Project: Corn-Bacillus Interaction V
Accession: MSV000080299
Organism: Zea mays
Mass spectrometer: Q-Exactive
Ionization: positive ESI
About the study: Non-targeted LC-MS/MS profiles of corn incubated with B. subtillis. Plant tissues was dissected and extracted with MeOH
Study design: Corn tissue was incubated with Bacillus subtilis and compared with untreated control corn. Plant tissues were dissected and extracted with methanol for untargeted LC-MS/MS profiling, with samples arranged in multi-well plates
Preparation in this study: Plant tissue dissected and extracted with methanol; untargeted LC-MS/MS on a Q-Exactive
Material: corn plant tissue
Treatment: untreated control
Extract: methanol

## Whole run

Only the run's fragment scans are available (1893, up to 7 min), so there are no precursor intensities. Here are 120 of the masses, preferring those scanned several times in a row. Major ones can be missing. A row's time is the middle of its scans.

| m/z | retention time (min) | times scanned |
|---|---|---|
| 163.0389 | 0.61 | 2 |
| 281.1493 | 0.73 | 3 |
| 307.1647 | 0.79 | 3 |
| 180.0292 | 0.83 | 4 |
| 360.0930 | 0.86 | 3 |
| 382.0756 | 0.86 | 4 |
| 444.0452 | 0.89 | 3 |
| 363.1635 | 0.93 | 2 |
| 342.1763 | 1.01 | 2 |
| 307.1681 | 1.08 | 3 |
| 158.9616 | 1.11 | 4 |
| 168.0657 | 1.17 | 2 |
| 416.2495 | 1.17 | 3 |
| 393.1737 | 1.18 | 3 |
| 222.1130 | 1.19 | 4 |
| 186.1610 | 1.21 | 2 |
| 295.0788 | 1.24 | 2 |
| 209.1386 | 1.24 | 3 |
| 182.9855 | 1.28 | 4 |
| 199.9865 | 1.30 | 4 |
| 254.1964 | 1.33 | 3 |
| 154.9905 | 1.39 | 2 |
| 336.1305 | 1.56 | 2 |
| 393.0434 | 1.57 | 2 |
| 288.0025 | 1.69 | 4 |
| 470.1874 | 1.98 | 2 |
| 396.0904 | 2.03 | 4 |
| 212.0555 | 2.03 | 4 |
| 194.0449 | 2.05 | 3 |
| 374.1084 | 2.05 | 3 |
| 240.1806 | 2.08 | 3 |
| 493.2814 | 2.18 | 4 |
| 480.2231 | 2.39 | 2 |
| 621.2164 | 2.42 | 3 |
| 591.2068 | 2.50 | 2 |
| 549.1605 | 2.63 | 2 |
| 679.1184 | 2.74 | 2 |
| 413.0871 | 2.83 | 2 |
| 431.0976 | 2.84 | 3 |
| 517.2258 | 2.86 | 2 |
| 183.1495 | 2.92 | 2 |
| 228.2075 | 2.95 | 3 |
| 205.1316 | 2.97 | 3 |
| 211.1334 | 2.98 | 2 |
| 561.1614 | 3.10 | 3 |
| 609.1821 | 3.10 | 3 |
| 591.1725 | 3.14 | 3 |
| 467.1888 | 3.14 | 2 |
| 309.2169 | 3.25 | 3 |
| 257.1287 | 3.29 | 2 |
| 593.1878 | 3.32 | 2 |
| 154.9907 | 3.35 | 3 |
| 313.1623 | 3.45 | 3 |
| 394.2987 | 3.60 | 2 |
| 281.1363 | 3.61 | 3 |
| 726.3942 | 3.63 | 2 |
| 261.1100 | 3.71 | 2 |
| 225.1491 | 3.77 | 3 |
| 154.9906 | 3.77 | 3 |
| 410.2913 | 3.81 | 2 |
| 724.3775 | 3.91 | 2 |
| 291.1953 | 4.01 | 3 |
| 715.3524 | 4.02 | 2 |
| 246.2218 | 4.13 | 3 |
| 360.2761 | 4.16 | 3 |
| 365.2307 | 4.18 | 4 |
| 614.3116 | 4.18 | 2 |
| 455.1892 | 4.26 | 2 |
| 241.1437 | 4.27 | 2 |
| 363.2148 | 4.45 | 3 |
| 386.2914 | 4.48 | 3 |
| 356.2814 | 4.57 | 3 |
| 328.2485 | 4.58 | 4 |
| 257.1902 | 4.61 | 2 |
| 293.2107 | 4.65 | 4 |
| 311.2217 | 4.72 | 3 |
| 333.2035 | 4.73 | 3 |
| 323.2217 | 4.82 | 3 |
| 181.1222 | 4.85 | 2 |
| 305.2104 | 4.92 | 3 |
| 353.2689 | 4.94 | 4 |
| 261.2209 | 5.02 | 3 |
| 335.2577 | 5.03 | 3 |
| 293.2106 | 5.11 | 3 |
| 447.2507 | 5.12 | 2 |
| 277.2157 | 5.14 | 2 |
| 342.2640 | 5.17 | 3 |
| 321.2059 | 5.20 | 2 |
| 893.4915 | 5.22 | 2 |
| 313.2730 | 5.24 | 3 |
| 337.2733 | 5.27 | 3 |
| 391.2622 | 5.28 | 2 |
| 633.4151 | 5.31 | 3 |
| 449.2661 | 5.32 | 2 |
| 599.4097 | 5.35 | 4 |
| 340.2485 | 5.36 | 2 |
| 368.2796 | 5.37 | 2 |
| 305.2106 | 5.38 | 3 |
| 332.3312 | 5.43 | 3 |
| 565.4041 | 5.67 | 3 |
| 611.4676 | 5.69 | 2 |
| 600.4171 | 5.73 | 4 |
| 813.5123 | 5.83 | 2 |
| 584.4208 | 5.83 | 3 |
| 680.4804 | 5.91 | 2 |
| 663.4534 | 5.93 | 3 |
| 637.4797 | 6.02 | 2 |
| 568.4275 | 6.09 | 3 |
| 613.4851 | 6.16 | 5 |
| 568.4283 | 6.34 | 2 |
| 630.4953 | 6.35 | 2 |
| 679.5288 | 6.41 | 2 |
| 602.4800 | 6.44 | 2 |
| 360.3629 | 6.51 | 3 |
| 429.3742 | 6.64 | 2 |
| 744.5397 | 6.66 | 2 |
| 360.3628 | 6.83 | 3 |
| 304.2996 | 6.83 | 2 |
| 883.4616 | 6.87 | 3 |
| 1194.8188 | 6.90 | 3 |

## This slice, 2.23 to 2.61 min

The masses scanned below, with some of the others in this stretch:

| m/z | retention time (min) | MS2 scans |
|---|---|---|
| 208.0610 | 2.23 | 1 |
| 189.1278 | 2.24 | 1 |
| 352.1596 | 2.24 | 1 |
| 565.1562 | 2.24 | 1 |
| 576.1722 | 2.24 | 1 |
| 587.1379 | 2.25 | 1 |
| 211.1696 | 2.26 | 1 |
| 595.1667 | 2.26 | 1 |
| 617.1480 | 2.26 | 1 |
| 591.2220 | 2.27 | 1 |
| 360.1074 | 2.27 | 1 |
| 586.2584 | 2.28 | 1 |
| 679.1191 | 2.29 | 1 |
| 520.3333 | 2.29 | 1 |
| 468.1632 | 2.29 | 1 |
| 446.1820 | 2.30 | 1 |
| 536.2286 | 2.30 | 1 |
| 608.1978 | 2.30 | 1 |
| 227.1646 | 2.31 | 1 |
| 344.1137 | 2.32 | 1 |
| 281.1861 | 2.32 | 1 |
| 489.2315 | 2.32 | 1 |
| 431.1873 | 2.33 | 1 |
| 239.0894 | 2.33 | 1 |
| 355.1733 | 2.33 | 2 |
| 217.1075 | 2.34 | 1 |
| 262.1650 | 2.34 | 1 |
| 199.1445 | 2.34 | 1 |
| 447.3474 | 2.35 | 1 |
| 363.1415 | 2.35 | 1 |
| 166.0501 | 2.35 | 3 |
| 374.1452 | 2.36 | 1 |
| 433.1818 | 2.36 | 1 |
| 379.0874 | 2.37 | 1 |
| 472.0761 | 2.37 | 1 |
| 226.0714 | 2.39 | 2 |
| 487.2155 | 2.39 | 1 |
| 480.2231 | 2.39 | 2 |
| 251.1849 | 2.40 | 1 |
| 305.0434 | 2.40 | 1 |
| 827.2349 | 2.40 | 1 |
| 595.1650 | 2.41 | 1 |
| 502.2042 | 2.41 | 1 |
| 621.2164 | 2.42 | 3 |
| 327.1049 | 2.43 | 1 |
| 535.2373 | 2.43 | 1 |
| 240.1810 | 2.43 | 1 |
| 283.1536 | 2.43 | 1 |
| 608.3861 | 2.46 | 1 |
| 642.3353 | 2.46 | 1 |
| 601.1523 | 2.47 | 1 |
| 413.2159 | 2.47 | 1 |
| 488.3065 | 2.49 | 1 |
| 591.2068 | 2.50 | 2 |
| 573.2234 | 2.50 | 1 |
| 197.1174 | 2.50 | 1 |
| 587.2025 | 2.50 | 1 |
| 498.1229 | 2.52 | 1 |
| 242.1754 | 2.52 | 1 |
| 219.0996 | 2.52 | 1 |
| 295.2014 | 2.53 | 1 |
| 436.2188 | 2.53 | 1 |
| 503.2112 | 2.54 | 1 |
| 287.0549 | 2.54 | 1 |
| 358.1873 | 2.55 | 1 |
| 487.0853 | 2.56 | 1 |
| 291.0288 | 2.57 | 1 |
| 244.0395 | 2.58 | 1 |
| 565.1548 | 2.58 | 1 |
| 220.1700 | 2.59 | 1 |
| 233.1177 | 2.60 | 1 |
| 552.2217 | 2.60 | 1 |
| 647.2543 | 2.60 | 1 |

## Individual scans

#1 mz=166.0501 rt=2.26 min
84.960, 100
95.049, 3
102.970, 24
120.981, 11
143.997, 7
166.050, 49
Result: Likely calcium adduct ion: CaC2H12N3O3+.

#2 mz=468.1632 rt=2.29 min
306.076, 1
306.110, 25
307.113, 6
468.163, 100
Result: Ion formula probably C23H27NNaO8+.
Peaks:
306.110 = C17H17NNaO3+ (loss of C6H10O5)
468.163 = C23H27NNaO8+ (precursor)

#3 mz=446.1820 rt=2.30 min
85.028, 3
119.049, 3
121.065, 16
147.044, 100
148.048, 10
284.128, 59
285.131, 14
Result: Tentatively O=C(C=Cc1ccc(OC2OC(CO)C(O)C(O)C2O)cc1)NCCc1ccc(O)cc1 or a related isomer (C23H27NO8, [M+H]+).
Peaks:
121.065 = C8H9O+
147.044 = C9H7O2+
284.128 = C17H18NO3+ (loss of C6H10O5)

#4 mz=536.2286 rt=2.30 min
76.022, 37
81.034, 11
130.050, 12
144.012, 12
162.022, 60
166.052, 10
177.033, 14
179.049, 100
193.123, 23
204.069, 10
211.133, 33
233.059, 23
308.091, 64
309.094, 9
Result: Likely formula C22H37N3O10S ([M+H]+, ion C22H38N3O10S+). Class: Carboxylic acids and derivatives.
Peaks:
76.022 = C2H6NS+
81.034 = C5H5O+
130.050 = C5H8NO3+
144.012 = C5H6NO2S+
162.022 = C5H8NO3S+
193.123 = C12H17O2+
204.069 = C8H14NO3S+
211.133 = C12H19O3+
308.091 = C10H18N3O6S+

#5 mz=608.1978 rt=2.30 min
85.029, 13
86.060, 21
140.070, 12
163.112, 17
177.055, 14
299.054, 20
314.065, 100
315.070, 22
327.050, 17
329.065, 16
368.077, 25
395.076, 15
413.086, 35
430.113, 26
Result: Ion formula probably C28H34NO14+. A better scan would help confirm this.
Peaks:
85.029 = C4H5O2+
86.060 = C4H8NO+
140.070 = C7H10NO2+
163.112 = C11H15O+
177.055 = C10H9O3+
299.054 = C16H11O6+
314.065 = C16H12NO6+
327.050 = C17H11O7+
329.065 = C17H13O7+
368.077 = C19H14NO7+
413.086 = C21H17O9+ (loss of C7H17NO5)
430.113 = C21H20NO9+ (loss of C7H14O5)

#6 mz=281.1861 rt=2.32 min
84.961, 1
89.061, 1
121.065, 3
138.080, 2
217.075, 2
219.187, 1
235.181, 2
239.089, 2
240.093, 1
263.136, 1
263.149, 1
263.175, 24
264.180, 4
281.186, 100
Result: Likely formula C15H24N2O3 ([M+H]+, ion C15H25N2O3+).
Peaks:
121.065 = C8H9O+ (loss of C7H16N2O2)
235.181 = C14H23N2O+ (loss of CH2O2)
263.175 = C15H23N2O2+ (loss of H2O)
281.186 = C15H25N2O3+ (precursor)

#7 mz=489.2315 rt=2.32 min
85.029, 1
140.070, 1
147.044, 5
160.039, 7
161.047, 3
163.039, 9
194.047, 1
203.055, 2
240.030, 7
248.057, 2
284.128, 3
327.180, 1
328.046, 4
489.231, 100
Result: Ion formula probably C21H38NaO11+. This ion alone may not settle the call.

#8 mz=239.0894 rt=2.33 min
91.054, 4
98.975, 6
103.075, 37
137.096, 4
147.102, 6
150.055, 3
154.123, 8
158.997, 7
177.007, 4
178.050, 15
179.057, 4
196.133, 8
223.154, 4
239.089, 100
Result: Ion formula probably C10H16NaO5+. This ion alone may not settle the call.

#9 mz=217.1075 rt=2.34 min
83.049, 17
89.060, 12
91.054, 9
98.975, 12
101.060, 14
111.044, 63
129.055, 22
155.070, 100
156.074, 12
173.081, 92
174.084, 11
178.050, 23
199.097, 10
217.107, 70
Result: Tentatively Lactone G (AA-DEG), O=C1CCCCC(=O)OCCOCCO1 (C10H16O5, [M+H]+).
Candidates for C10H16O5 [M+H]+, with the chance of each:
Lactone G (AA-DEG), O=C1CCCCC(=O)OCCOCCO1 0.61
something else 0.39
Peaks:
83.049 = C5H7O+ (loss of C5H10O4)
89.060 = C4H9O2+ (loss of C6H8O3)
91.054 = C7H7+
101.060 = C5H9O2+ (loss of C5H8O3)
111.044 = C6H7O2+ (loss of C4H10O3)
129.055 = C6H9O3+ (loss of C4H8O2)
155.070 = C8H11O3+ (loss of C2H6O2)
173.081 = C8H13O4+ (loss of C2H4O)
199.097 = C10H15O4+ (loss of H2O)
217.107 = C10H17O5+ (precursor)

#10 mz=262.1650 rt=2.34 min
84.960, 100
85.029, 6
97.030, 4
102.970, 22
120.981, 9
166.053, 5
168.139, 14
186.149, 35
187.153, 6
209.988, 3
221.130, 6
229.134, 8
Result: Small ions: 168.139 C10H18NO+, 85.029 C4H5O2+. No formula scored well. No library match.

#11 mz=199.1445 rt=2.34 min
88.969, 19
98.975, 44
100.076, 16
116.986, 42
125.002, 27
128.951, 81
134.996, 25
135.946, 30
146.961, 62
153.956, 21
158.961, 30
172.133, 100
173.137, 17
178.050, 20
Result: Ion formula probably C10H19N2O2+. This ion alone may not settle the call. Much of the strong signal is not assigned to this ion.

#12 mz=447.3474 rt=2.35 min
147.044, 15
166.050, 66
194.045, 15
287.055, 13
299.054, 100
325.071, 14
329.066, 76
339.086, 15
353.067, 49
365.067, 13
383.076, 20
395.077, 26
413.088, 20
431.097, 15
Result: Ion formula probably C28H47O4+. A better scan would help confirm this. Much of the strong signal is not assigned to this ion.

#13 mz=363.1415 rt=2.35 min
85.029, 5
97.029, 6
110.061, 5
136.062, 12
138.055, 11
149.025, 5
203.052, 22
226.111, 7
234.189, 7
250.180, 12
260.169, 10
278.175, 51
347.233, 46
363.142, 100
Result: The ion is C17H24NaO7+. A better scan would help confirm this. Much of the strong signal is not assigned to this ion.

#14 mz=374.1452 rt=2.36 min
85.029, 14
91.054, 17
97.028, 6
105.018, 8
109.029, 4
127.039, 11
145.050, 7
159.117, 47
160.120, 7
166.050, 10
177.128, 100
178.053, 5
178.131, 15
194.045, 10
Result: Tentatively O=C(O)CC(=O)OCC1OC(OCc2ccccc2)C(O)C(O)C1O or a related isomer (C16H20O9, [M+NH4]+).
Peaks:
85.029 = C4H5O2+
91.054 = C7H7+
97.028 = C5H5O2+
105.018 = C3H5O4+
109.029 = C6H5O2+
127.039 = C6H7O3+
145.050 = C6H9O4+
159.117 = C12H15+
166.050 = C8H8NO3+
177.128 = C12H17O+ (loss of C4H7NO8)
194.045 = C9H8NO4+ (loss of C7H16O5)

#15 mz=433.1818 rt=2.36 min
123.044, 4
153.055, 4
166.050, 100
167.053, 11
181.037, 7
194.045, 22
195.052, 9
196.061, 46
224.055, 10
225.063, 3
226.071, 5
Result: Likely formula C18H25NO10 ([M+NH4]+, ion C18H29N2O10+).
Peaks:
166.050 = C8H8NO3+
194.045 = C9H8NO4+
196.061 = C9H10NO4+
224.055 = C10H10NO5+
226.071 = C10H12NO5+

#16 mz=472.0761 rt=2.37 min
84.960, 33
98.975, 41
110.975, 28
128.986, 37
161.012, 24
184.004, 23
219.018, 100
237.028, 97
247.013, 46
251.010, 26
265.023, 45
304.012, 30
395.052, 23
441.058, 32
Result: Reads as metal adduct ion.

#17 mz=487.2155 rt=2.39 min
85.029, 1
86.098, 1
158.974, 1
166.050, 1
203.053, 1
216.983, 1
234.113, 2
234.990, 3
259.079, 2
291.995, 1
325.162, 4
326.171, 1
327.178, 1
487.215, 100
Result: Precursor loses C6H10O5 to 325.162. Small ions: 85.029 C4H5O2+. No formula scored well. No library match.

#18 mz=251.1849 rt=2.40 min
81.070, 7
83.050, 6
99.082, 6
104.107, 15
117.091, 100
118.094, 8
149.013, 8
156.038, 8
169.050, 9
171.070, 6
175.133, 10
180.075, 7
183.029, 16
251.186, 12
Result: Ion formula probably C12H27O5+. A better scan would help confirm this.
Candidates for C12H26O5 [M+H]+, with the chance of each:
Tetrapropylene glycol, CC(O)COC(C)COC(C)COC(C)CO 0.11
2,2'-(Oxydimethanediyl)bis(2-ethylpropane-1,3-diol), CCC(CO)(CO)COCC(CC)(CO)CO 0.04
3,6,9,12,15-Pentaoxaheptadecane, CCOCCOCCOCCOCCOCC 0.04
something else 0.81
Peaks:
81.070 = C6H9+
83.050 = C5H7O+
117.091 = C6H13O2+ (loss of C6H14O3)
175.133 = C9H19O3+ (loss of C3H8O2)
251.186 = C12H27O5+ (precursor)

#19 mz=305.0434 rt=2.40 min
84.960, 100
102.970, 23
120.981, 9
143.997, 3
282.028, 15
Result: Reads as inorganic or metal-containing ion.

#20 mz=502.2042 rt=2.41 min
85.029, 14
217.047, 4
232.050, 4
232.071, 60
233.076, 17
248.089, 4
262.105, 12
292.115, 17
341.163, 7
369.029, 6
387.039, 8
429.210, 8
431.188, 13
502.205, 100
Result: Likely formula C24H33NO9 ([M+Na]+, ion C24H33NNaO9+).
Candidates for C24H33NO9 [M+Na]+, with the chance of each:
COc1cc(C(NCCO)C(CO)Oc2c(OC)cc(C=CCO)cc2OC)cc(OC)c1O (in silico) 0.20
something else 0.80
Peaks:
85.029 = C4H5O2+
217.047 = C10H10NaO4+
232.071 = C11H13NaO4+•
248.089 = C11H15NNaO4+
262.105 = C12H17NNaO4+
292.115 = C13H19NNaO5+
341.163 = C20H23NO4+•
502.205 = C24H33NNaO9+ (precursor)

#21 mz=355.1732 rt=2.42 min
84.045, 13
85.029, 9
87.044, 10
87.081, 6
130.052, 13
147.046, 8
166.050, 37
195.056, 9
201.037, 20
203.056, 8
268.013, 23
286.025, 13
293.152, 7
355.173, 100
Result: Ion formula probably C16H28NaO7+. A better scan would help confirm this.

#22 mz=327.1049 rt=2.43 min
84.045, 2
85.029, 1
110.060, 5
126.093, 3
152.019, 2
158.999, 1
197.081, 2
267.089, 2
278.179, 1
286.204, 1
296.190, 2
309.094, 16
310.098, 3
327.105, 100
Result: Precursor loses H2O to 309.094. Small ions: 110.060 C6H8NO+, 85.029 C4H5O2+, 84.045 C4H6NO+. No formula scored well. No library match.

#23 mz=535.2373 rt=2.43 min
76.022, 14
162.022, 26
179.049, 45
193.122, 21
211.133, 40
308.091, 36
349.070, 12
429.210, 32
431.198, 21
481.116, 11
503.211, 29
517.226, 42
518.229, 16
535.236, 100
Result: Precursor loses H2O to 517.226, CH4O to 503.211, C12H20O10 to 211.133. No formula scored well. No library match.

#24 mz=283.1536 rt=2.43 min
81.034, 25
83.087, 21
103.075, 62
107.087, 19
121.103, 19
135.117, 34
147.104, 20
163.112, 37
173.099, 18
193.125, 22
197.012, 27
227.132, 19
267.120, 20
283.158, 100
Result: Small ions: 163.112 C11H15O+, 135.117 C10H15+, 103.075 C5H11O2+. Candidate ion formulas, none certain: C15H23O5+, score 0.12. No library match.

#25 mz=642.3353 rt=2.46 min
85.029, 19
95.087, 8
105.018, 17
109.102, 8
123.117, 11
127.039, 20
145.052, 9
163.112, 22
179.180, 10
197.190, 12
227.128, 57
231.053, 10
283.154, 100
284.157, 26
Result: Likely formula C28H48O15 ([M+NH4]+, ion C28H52NO15+). A better scan would help confirm this.
Peaks:
85.029 = C4H5O2+
95.087 = C7H11+
105.018 = C3H5O4+
123.117 = C9H15+
127.039 = C6H7O3+
163.112 = C11H15O+
179.180 = C13H23+
197.190 = C13H25O+
227.128 = C12H19O4+
283.154 = C15H23O5+

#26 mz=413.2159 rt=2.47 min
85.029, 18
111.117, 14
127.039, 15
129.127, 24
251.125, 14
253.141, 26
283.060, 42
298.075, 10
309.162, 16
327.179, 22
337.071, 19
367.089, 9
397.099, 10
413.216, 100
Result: Ion formula probably C21H33O8+. A better scan would help confirm this.

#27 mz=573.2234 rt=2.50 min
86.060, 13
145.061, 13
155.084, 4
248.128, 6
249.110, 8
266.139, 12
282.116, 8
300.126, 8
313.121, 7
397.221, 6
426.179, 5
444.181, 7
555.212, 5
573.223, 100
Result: Precursor loses H2O to 555.212, C5H7NO3 to 444.181. Small ions: 145.061 C5H9N2O3+, 86.060 C4H8NO+. Candidate ion formulas, none certain: C24H37N4O10S+, score 0.19. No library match.

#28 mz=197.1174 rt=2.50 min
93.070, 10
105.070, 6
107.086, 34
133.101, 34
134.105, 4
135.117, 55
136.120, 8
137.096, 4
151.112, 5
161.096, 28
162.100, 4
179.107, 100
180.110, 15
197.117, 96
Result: [M+H]+ of Loliolide (C11H16O3); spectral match. CC1(C)CC(O)CC2(C)OC(=O)C=C12.
Peaks:
93.070 = C7H9+ (loss of C4H8O3)
105.070 = C8H9+ (loss of C3H8O3)
107.086 = C8H11+ (loss of C3H6O3)
133.101 = C10H13+ (loss of CH2O2 + H2O)
135.117 = C10H15+ (loss of CH2O3)
137.096 = C9H13O+ (loss of C2H4O2)
151.112 = C10H15O+ (loss of CH2O2)
161.096 = C11H13O+ (loss of 2 H2O)
179.107 = C11H15O2+ (loss of H2O)
197.117 = C11H17O3+ (precursor)

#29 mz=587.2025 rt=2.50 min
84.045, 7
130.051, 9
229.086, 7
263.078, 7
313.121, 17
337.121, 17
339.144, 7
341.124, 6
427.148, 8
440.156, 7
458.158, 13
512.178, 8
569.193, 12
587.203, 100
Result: Likely formula C24H34N4O11S ([M+H]+, ion C24H35N4O11S+).
Candidates for C24H34N4O11S [M+H]+, with the chance of each:
CC(=O)NC(CCC(=O)NC(CSC1CC(=O)N(CC2CCC(C(=O)O)CC2)C1=O)C(=O)NCC(=O)O)C(=O)O (in silico) 0.11
something else 0.89
Peaks:
440.156 = C20H26NO10+ (loss of C4H9N3OS)
512.178 = C18H32N4O11S+•
569.193 = C24H33N4O10S+ (loss of H2O)
587.203 = C24H35N4O11S+ (precursor)

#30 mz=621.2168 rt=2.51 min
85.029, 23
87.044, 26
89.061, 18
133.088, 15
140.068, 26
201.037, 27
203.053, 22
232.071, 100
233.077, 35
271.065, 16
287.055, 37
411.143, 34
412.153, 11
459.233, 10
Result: Likely formula C28H38O14 ([M+Na]+, ion C28H38NaO14+).
Candidates for C28H38O14 [M+Na]+, with the chance of each:
COc1cc(C(OC2OC(CO)C(O)C(O)C2O)C(CO)Oc2c(OC)cc(C=CCO)cc2OC)cc(OC)c1O 0.09
COc1cc(C(O)C(COC2OC(CO)C(O)C(O)C2O)Oc2c(OC)cc(CC=CO)cc2OC)cc(OC)c1O 0.07
something else 0.84
Peaks:
85.029 = C4H5O2+
87.044 = C4H7O2+
89.061 = C4H9O2+
201.037 = C6H10NaO6+
203.053 = C6H12NaO6+
232.071 = C11H13NaO4+•
233.077 = C11H14NaO4+
271.065 = C8H15O10+
287.055 = C15H11O6+
411.143 = C21H24NaO7+

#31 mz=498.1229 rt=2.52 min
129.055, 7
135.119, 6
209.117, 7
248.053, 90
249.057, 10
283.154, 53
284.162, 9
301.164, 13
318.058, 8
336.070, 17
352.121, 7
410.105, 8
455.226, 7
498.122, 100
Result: Ion formula probably C19H25NNaO13+.
Peaks:
129.055 = C6H9O3+
209.117 = C12H17O3+
248.053 = C10H11NNaO5+
283.154 = C15H23O5+
318.058 = C13H13NNaO7+ (loss of C6H12O6)
336.070 = C13H15NNaO8+ (loss of C6H10O5)
410.105 = C16H21NNaO10+ (loss of C3H4O3)
498.122 = C19H25NNaO13+ (precursor)

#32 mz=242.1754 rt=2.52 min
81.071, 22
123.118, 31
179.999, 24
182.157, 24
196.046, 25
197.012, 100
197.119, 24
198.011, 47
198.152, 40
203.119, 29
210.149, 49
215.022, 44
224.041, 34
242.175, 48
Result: The ion is C13H24NO3+. A better scan would help confirm this. Much of the strong signal is not assigned to this ion.

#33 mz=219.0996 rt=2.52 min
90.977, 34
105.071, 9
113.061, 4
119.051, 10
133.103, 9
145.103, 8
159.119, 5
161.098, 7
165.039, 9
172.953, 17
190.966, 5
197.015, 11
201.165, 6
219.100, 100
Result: Appears at about the same time as scan 28, and the two masses fit one molecule, C11H16O3, as [M+H]+ there and [M+Na]+ here. That would make the ion C11H16NaO3+.

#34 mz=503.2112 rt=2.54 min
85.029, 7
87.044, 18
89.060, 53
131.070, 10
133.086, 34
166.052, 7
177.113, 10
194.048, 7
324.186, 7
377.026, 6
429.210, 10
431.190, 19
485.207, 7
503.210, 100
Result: Precursor loses C2H2O3 to 429.210. Small ions: 133.086 C6H13O3+, 131.070 C6H11O3+, 89.060 C4H9O2+, 87.044 C4H7O2+, 85.029 C4H5O2+. Often a marker: 133.086 (polyethylene glycol unit), 89.060 (polyethylene glycol unit); isomers are possible. No formula scored well. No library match.

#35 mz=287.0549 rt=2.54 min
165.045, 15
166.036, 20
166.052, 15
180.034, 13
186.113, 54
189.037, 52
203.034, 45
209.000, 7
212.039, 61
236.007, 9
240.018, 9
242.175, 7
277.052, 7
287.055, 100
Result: No formula scored well. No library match.

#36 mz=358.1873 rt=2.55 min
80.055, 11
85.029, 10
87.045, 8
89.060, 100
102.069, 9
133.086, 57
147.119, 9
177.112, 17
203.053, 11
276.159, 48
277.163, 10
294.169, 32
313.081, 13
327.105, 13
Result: The ion is C17H28NO7+. A better scan would help confirm this.
Peaks:
85.029 = C4H5O2+
87.045 = C4H7O2+
89.060 = C4H9O2+
133.086 = C6H13O3+
177.112 = C8H17O4+ (loss of C9H11NO3)
276.159 = C16H22NO3+
294.169 = C16H24NO4+ (loss of CH2O2 + H2O)

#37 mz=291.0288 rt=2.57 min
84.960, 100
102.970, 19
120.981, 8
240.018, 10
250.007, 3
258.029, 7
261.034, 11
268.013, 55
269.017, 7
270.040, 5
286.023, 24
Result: Likely calcium adduct ion: CaC11H11N2O5+.

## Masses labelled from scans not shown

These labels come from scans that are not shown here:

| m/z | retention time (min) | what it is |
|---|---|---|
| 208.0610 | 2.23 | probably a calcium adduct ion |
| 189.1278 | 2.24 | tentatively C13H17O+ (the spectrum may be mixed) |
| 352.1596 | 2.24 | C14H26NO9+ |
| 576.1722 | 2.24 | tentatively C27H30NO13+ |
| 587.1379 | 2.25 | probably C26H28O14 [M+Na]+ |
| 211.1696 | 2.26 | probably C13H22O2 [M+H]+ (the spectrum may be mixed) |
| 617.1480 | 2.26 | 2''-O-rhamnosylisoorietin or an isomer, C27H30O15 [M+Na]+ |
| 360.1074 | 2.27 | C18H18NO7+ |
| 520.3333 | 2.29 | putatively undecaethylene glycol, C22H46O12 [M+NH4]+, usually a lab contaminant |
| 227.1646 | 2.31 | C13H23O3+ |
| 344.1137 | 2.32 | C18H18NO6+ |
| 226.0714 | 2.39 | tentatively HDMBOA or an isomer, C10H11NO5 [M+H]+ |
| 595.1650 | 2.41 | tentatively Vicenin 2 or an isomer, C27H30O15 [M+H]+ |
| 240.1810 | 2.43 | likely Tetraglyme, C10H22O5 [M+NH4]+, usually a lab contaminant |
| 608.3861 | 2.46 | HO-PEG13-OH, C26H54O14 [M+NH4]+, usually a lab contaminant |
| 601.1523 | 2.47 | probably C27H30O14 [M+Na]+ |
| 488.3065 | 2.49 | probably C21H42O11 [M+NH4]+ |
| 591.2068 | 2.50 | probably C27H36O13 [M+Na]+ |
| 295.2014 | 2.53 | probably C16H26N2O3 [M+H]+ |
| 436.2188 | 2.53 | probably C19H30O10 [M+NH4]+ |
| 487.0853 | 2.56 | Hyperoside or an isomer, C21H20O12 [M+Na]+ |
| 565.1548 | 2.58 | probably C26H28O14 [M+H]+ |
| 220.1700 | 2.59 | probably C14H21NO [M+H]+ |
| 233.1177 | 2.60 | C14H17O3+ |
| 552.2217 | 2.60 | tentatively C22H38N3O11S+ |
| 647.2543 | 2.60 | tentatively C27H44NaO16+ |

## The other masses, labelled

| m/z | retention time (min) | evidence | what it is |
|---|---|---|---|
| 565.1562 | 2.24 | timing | probably [M+H]+ of the molecule that gives 587.1379 (C26H28O14) |
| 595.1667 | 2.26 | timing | probably [M+H]+ of the molecule that gives 617.1480 (2''-O-rhamnosylisoorietin or an isomer) |
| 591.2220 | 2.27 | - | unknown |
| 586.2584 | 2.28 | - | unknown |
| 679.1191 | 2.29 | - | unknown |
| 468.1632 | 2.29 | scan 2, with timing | probably [M+Na]+ of the molecule that gives 446.1820 (C23H27NO8) |
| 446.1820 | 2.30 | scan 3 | tentatively O=C(C=Cc1ccc(OC2OC(CO)C(O)C(O)C2O)cc1)NCCc1ccc(O)cc1 or an isomer, C23H27NO8 [M+H]+ |
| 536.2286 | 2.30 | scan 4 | probably C22H37N3O10S [M+H]+ |
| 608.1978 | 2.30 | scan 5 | tentatively C28H34NO14+ |
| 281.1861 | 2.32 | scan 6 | probably C15H24N2O3 [M+H]+ |
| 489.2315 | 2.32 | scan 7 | tentatively C21H38NaO11+ |
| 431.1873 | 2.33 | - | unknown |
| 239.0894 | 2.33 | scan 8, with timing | probably [M+Na]+ of the molecule that gives 217.1075 (tentatively Lactone G (AA-DEG)), usually a lab contaminant |
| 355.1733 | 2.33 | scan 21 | tentatively C16H28NaO7+ |
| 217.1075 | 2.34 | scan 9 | tentatively Lactone G (AA-DEG), C10H16O5 [M+H]+, usually a lab contaminant |
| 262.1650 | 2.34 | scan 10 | unknown |
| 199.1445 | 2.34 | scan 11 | tentatively C10H19N2O2+ (the spectrum may be mixed) |
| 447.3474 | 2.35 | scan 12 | tentatively C28H47O4+ (the spectrum may be mixed) |
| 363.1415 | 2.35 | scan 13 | probably C17H24NaO7+ (the spectrum may be mixed) |
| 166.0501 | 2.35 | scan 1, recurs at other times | probably a calcium adduct ion (perhaps background, or a peak's tail) |
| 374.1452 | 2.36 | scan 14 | tentatively O=C(O)CC(=O)OCC1OC(OCc2ccccc2)C(O)C(O)C1O or an isomer, C16H20O9 [M+NH4]+ |
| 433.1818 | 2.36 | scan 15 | probably C18H25NO10 [M+NH4]+ |
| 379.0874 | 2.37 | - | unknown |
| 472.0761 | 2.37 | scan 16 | probably a metal adduct ion |
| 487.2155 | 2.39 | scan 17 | unknown |
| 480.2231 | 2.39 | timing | probably [M+H]+ of the molecule that gives 502.2042 (C24H33NO9) |
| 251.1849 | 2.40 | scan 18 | tentatively C12H27O5+ |
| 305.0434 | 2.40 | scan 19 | probably an inorganic or metal-containing ion |
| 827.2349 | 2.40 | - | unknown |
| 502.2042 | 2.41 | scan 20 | probably C24H33NO9 [M+Na]+ |
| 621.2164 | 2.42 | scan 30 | probably C28H38O14 [M+Na]+ |
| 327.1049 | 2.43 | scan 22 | unknown |
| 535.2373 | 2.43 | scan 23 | unknown |
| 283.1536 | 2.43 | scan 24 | unknown |
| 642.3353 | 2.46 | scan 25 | probably C28H48O15 [M+NH4]+ |
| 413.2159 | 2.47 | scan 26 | tentatively C21H33O8+ |
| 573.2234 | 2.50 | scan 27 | unknown |
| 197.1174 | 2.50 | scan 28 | putatively Loliolide, C11H16O3 [M+H]+ |
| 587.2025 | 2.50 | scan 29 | probably C24H34N4O11S [M+H]+ |
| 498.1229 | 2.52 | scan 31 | tentatively C19H25NNaO13+ |
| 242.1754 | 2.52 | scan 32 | probably C13H24NO3+ (the spectrum may be mixed) |
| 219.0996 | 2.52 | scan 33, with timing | probably [M+Na]+ of the molecule that gives 197.1174 (putatively Loliolide) |
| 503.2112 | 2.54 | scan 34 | unknown |
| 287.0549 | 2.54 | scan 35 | unknown |
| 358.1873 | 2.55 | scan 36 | probably C17H28NO7+ |
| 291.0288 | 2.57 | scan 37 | probably a calcium adduct ion |
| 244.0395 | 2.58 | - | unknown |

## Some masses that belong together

- At 2.25 min, 2 masses probably come from one molecule, C26H28O14: 587.1379 [M+Na]+ and 565.1562 [M+H]+.
- At 2.26 min, 2 masses probably come from one molecule, 2''-O-rhamnosylisoorietin or an isomer (C27H30O15): 617.1480 [M+Na]+ and 595.1667 [M+H]+.
- At 2.30 min, 2 masses probably come from one molecule, tentatively O=C(C=Cc1ccc(OC2OC(CO)C(O)C(O)C2O)cc1)NCCc1ccc(O)cc1 or an isomer (C23H27NO8): 446.1820 [M+H]+ and 468.1632 [M+Na]+.
- At 2.34 min, 2 masses probably come from one molecule, tentatively Lactone G (AA-DEG) (C10H16O5), usually a lab contaminant: 217.1075 [M+H]+ and 239.0894 [M+Na]+.
- At 2.41 min, 2 masses probably come from one molecule, C24H33NO9: 502.2042 [M+Na]+ and 480.2231 [M+H]+.
- At 2.50 min, 2 masses probably come from one molecule, putatively Loliolide (C11H16O3): 197.1174 [M+H]+ and 219.0996 [M+Na]+.